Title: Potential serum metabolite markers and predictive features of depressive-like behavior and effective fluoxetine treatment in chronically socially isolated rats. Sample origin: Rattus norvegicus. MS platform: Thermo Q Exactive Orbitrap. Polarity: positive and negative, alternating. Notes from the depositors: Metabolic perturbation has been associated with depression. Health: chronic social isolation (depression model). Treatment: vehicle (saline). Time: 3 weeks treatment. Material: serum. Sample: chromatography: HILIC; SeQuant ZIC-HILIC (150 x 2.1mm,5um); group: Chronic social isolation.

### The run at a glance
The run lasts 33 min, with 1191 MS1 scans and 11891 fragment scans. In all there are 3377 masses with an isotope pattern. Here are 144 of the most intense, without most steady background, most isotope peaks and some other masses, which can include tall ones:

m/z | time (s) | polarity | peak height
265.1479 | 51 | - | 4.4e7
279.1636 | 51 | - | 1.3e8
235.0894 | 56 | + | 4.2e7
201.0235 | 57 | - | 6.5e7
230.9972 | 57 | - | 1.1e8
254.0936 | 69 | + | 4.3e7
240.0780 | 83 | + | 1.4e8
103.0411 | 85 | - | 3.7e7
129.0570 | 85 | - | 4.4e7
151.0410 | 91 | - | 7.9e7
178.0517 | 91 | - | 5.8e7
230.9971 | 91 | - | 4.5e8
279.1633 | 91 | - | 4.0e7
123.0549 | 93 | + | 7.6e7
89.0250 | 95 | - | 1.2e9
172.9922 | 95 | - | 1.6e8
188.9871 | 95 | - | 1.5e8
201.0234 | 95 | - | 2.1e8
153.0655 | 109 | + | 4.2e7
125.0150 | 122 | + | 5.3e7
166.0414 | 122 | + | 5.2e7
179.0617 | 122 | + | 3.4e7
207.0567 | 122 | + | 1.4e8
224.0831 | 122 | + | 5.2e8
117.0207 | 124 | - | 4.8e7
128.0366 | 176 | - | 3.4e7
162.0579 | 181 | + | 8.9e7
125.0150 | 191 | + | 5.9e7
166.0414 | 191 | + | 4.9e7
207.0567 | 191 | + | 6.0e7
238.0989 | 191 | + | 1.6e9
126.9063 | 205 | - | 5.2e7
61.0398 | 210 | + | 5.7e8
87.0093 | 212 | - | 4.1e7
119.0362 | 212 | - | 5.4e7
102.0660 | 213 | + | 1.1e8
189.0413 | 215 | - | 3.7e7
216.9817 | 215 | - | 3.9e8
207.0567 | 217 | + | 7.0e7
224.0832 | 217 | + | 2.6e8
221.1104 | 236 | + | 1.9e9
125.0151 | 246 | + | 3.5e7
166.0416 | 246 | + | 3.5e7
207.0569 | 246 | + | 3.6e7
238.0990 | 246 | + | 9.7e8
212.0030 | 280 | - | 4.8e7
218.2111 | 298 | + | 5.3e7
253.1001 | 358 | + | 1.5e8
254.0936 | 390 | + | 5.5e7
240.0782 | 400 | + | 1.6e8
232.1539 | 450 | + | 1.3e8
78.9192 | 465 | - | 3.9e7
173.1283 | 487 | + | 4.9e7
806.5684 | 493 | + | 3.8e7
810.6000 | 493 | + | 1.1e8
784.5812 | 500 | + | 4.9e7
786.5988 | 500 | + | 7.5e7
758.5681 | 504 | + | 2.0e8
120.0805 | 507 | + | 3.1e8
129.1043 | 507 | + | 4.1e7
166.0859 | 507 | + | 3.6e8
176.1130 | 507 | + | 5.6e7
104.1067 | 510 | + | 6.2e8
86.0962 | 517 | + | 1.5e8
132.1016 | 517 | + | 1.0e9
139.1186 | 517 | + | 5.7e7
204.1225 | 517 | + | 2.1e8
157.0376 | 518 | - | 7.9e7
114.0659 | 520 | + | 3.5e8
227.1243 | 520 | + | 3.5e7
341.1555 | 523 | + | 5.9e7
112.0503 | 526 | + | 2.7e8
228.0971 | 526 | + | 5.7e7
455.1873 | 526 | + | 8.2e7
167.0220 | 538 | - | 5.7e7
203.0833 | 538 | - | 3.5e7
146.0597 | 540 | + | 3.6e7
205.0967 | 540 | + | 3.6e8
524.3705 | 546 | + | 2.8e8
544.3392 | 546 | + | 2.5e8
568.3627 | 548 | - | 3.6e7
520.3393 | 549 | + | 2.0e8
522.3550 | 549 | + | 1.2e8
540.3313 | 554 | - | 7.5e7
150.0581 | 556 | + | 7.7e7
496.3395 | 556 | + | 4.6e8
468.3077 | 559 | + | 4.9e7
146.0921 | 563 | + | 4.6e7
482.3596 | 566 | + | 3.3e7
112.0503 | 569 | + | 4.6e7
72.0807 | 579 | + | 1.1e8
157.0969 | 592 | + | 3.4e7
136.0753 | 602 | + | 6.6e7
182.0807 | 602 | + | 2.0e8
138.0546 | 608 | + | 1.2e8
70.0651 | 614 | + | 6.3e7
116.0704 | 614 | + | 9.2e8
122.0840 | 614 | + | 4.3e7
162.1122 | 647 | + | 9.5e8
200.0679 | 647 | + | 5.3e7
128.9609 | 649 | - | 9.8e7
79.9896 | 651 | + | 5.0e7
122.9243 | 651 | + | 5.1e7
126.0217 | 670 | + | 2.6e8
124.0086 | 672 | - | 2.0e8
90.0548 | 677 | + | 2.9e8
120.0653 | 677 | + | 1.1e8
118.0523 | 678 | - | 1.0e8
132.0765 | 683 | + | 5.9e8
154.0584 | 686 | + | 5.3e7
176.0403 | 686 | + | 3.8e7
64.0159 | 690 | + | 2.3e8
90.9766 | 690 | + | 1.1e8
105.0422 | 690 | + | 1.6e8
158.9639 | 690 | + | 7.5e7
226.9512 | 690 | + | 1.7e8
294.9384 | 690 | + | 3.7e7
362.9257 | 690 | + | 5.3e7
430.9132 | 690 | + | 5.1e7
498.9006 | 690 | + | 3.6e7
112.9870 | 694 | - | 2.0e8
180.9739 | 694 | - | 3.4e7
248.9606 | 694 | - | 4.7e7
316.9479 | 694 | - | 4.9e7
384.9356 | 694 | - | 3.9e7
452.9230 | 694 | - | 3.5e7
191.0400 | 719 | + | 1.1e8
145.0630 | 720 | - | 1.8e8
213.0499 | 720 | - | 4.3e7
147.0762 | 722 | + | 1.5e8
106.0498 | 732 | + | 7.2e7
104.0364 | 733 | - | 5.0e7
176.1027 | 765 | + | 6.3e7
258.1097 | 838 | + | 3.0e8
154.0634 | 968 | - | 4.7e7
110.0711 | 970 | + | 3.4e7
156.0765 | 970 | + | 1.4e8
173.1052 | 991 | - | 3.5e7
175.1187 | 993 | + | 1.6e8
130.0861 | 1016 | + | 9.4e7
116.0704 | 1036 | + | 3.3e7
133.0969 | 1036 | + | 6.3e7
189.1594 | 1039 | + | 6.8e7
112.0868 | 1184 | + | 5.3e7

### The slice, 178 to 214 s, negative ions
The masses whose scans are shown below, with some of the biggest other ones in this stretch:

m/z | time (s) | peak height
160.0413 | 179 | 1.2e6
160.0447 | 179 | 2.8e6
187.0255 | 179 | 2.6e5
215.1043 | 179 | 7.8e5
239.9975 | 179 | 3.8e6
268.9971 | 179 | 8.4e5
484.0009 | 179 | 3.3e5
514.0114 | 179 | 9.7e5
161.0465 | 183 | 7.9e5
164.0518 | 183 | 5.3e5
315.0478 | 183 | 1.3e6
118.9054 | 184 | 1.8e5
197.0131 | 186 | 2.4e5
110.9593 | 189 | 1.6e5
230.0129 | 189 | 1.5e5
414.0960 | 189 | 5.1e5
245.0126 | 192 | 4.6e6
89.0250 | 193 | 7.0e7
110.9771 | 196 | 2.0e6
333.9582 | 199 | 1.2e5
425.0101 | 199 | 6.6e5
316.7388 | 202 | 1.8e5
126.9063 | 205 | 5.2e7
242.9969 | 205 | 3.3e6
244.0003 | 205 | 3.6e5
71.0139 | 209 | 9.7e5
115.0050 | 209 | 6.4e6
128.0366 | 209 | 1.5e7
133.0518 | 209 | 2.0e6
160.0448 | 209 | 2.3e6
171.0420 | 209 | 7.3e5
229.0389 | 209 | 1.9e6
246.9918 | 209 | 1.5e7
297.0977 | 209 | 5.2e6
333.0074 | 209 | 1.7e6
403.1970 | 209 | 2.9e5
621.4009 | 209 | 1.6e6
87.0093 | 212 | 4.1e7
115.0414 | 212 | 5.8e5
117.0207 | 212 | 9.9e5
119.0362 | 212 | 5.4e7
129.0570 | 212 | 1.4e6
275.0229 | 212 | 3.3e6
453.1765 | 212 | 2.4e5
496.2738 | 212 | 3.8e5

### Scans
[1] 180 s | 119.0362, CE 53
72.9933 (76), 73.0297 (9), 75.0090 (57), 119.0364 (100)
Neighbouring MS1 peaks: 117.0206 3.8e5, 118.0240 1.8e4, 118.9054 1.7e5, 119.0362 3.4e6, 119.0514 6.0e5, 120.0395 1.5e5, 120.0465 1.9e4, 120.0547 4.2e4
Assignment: Unassigned.

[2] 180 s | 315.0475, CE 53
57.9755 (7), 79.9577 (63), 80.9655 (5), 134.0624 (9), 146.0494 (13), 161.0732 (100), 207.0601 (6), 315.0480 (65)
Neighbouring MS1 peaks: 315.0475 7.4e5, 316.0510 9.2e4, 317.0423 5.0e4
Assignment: Best ion formula, uncertain: C12H15N2O4S2-.
Assigned peaks:
  315.0480 C12H15N2O4S2- (precursor)
  207.0601 C10H11N2OS-
  161.0732 C9H9N2O-
  146.0494 C8H6N2O-•
  134.0624 C8H8NO-
  80.9655 HO3S-
  57.9755 CNS-
Possible structures for C12H16N2O4S2 [M-H]- (probability):
  Cc1ccc(OS(=O)(=O)O)c(C)c1NC1=NCCCS1 (in silico) (0.14)
  none of these (0.86)

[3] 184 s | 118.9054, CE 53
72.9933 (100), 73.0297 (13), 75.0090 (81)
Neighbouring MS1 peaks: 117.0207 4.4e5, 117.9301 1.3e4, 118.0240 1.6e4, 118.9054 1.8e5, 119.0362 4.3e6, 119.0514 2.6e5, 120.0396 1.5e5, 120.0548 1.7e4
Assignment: Unknown. The spectrum may be mixed.

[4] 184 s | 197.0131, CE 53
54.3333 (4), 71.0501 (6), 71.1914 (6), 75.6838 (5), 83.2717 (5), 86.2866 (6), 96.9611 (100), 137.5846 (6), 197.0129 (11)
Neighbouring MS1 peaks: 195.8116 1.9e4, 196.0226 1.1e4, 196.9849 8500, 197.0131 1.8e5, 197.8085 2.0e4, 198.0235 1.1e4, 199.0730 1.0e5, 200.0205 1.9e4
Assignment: Likely inorganic or metal-containing ion.

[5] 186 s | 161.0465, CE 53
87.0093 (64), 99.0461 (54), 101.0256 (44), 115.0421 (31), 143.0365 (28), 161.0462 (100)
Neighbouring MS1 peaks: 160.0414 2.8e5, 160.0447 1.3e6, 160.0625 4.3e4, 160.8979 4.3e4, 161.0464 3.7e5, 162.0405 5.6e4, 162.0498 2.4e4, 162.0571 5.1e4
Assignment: Best ion formula, uncertain: C7H5N4O-. Some main peaks are unassigned, so the spectrum may be mixed.

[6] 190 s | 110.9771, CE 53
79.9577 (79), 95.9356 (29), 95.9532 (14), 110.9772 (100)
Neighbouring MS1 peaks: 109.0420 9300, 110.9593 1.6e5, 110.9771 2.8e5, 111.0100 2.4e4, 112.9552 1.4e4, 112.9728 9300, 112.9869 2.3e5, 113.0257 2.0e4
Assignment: Likely inorganic or metal-containing ion.

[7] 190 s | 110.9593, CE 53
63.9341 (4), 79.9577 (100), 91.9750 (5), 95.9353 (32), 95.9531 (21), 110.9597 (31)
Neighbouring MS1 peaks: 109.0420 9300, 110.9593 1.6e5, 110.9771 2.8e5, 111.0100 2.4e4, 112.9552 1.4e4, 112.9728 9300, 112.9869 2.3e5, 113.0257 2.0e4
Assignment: Likely inorganic or metal-containing ion. The spectrum may be mixed.

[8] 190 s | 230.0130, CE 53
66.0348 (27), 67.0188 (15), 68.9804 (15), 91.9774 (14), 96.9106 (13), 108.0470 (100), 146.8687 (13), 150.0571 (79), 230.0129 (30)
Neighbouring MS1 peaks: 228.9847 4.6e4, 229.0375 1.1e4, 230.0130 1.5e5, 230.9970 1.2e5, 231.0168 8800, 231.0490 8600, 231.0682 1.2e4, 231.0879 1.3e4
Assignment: The ion is C8H8NO5S-.

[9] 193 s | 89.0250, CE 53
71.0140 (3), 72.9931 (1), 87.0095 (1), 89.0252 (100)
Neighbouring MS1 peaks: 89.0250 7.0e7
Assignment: Ion C3H5O3-, likely [M-H]- of C3H6O3; structure open.
Assigned peaks:
  89.0252 C3H5O3- (precursor)
  72.9931 C2HO3-
  71.0140 C3H3O2-
Possible structures for C3H6O3 [M-H]- (probability):
  Lactic acid, CC(O)C(=O)O (0.12)
  1,1-dihydroxypropan-2-one, CC(=O)C(O)O (0.08)
  Dihydroxyacetone, O=C(CO)CO (0.06)
  prop-2-ene-1,1,2-triol, C=C(O)C(O)O (0.05)
  3,3-dihydroxypropanal, O=CCC(O)O (0.04)
  none of these (0.65)

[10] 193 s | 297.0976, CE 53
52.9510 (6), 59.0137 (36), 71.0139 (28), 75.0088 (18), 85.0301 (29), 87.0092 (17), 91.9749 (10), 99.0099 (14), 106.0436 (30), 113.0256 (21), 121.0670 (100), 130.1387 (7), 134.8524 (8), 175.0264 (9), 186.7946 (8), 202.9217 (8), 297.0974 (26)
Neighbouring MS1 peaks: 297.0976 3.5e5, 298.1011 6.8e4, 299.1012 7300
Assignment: Ion C14H17O7-, likely [M-H]- of C14H18O7; structure open. Likely class: Organooxygen compounds.
Assigned peaks:
  297.0974 C14H17O7- (precursor)
  175.0264 C6H7O6-
  121.0670 C8H9O-
  113.0256 C5H5O3-
  106.0436 C7H6O-•
  99.0099 C4H3O3-
  87.0092 C3H3O3-
  85.0301 C4H5O2-
  75.0088 C2H3O3-
  71.0139 C3H3O2-
  59.0137 C2H3O2-
Possible structures for C14H18O7 [M-H]- (probability):
  4-ethylphenol glucuronide, CCc1ccc(OC2OC(C(=O)O)C(O)C(O)C2O)cc1 (0.17)
  6-(3-ethylphenoxy)-3,4,5-trihydroxyoxane-2-carboxylic acid, CCc1cccc(OC2OC(C(=O)O)C(O)C(O)C2O)c1 (0.05)
  CCc1ccccc1OC1OC(C(=O)O)C(O)C(O)C1O (in silico) (0.03)
  none of these (0.75)

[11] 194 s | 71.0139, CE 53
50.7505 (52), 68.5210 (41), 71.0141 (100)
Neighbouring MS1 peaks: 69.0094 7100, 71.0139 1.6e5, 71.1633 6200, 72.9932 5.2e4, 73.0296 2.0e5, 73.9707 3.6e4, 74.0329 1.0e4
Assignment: The ion is C3H3O2-. May be an in-source fragment.

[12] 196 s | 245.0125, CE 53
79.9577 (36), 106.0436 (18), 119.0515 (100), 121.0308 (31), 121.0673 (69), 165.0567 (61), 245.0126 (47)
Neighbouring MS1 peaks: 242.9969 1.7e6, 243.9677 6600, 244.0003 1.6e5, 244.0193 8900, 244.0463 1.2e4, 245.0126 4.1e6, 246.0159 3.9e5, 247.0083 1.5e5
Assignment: Best ion formula, uncertain: C9H9O6S-. This scan alone may not settle the call.
Assigned peaks:
  245.0126 C9H9O6S- (precursor)
  165.0567 C9H9O3-
  121.0673 C8H9O-
  121.0308 C7H5O2-
  119.0515 C8H7O-
  106.0436 C7H6O-•
Possible structures for C9H10O6S [M-H]- (probability):
  3-(3-Hydroxyphenyl)propionic acid sulfate, O=C(O)CCc1cccc(OS(=O)(=O)O)c1 (0.28)
  none of these (0.72)

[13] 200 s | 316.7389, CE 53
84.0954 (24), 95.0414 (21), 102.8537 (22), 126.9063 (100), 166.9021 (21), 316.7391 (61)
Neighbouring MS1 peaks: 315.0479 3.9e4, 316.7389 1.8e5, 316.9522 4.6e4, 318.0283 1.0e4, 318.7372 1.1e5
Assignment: Likely inorganic or metal-containing ion.

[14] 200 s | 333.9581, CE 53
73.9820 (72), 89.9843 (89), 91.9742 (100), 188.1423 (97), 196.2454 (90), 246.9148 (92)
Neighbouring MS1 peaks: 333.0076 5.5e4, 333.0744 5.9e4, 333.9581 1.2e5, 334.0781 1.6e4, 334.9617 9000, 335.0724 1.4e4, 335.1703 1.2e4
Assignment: Likely inorganic or metal-containing ion.

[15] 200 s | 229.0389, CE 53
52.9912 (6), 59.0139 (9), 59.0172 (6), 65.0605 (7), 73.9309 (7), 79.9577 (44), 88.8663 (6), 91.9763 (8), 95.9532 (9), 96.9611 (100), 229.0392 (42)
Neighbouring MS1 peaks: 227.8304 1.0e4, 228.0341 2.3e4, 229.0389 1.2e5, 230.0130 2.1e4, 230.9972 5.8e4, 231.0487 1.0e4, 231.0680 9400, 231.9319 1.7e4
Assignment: Reads as calcium adduct ion (CaC8H13O5-).

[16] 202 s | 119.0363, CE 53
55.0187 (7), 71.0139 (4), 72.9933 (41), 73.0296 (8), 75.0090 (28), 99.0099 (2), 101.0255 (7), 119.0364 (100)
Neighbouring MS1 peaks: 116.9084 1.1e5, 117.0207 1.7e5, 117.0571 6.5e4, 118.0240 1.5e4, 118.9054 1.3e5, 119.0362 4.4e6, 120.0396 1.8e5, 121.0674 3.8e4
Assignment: Mass differences fit H2O to 101.0255.

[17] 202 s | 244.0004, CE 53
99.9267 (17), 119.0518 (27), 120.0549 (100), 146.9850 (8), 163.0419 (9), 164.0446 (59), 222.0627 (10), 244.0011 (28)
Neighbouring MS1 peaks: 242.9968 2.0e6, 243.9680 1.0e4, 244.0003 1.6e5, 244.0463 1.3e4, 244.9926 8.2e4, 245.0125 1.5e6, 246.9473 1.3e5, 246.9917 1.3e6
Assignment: Best ion formula, uncertain: C9H7O6S-. The selected precursor is its M+1 isotope peak.

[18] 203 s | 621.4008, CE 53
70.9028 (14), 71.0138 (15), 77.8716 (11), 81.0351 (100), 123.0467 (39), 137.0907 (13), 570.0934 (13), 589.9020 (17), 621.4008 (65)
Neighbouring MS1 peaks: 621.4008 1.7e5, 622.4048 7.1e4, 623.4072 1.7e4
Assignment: Unassigned.

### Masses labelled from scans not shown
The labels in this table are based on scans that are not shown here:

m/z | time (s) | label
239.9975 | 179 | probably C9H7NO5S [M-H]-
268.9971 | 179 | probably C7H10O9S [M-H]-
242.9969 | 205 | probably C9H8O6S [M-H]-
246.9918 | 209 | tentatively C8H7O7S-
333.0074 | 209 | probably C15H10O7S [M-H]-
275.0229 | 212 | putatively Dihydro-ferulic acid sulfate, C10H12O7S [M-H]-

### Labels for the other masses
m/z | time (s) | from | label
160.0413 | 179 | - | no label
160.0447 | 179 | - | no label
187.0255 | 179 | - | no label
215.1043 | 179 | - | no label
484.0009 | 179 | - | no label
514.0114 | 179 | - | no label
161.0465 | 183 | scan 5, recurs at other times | tentatively C7H5N4O- (the spectrum may be mixed) (perhaps background, or a peak's tail)
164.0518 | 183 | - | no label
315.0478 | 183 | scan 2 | tentatively C12H15N2O4S2-
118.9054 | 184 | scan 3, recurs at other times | no label (perhaps background, or a peak's tail)
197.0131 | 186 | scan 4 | probably an inorganic or metal-containing ion
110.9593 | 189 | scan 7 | probably an inorganic or metal-containing ion
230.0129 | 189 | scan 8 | probably C8H8NO5S-
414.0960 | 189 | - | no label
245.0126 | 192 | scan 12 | tentatively C9H9O6S-
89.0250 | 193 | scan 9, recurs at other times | probably C3H6O3 [M-H]- (perhaps background, or a peak's tail)
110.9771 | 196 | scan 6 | probably an inorganic or metal-containing ion
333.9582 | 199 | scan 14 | probably an inorganic or metal-containing ion
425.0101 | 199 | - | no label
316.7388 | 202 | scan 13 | probably an inorganic or metal-containing ion
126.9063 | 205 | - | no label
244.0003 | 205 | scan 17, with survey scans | probably an isotope peak of 242.9969
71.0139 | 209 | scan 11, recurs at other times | probably C3H3O2- (perhaps background, or a peak's tail)
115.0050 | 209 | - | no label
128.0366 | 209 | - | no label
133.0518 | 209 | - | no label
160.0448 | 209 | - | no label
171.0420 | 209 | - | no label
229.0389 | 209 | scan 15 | probably a calcium adduct ion
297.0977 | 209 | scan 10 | probably C14H18O7 [M-H]-
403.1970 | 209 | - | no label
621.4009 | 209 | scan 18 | no label
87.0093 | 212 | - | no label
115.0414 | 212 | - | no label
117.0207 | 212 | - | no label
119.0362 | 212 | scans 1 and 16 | no label
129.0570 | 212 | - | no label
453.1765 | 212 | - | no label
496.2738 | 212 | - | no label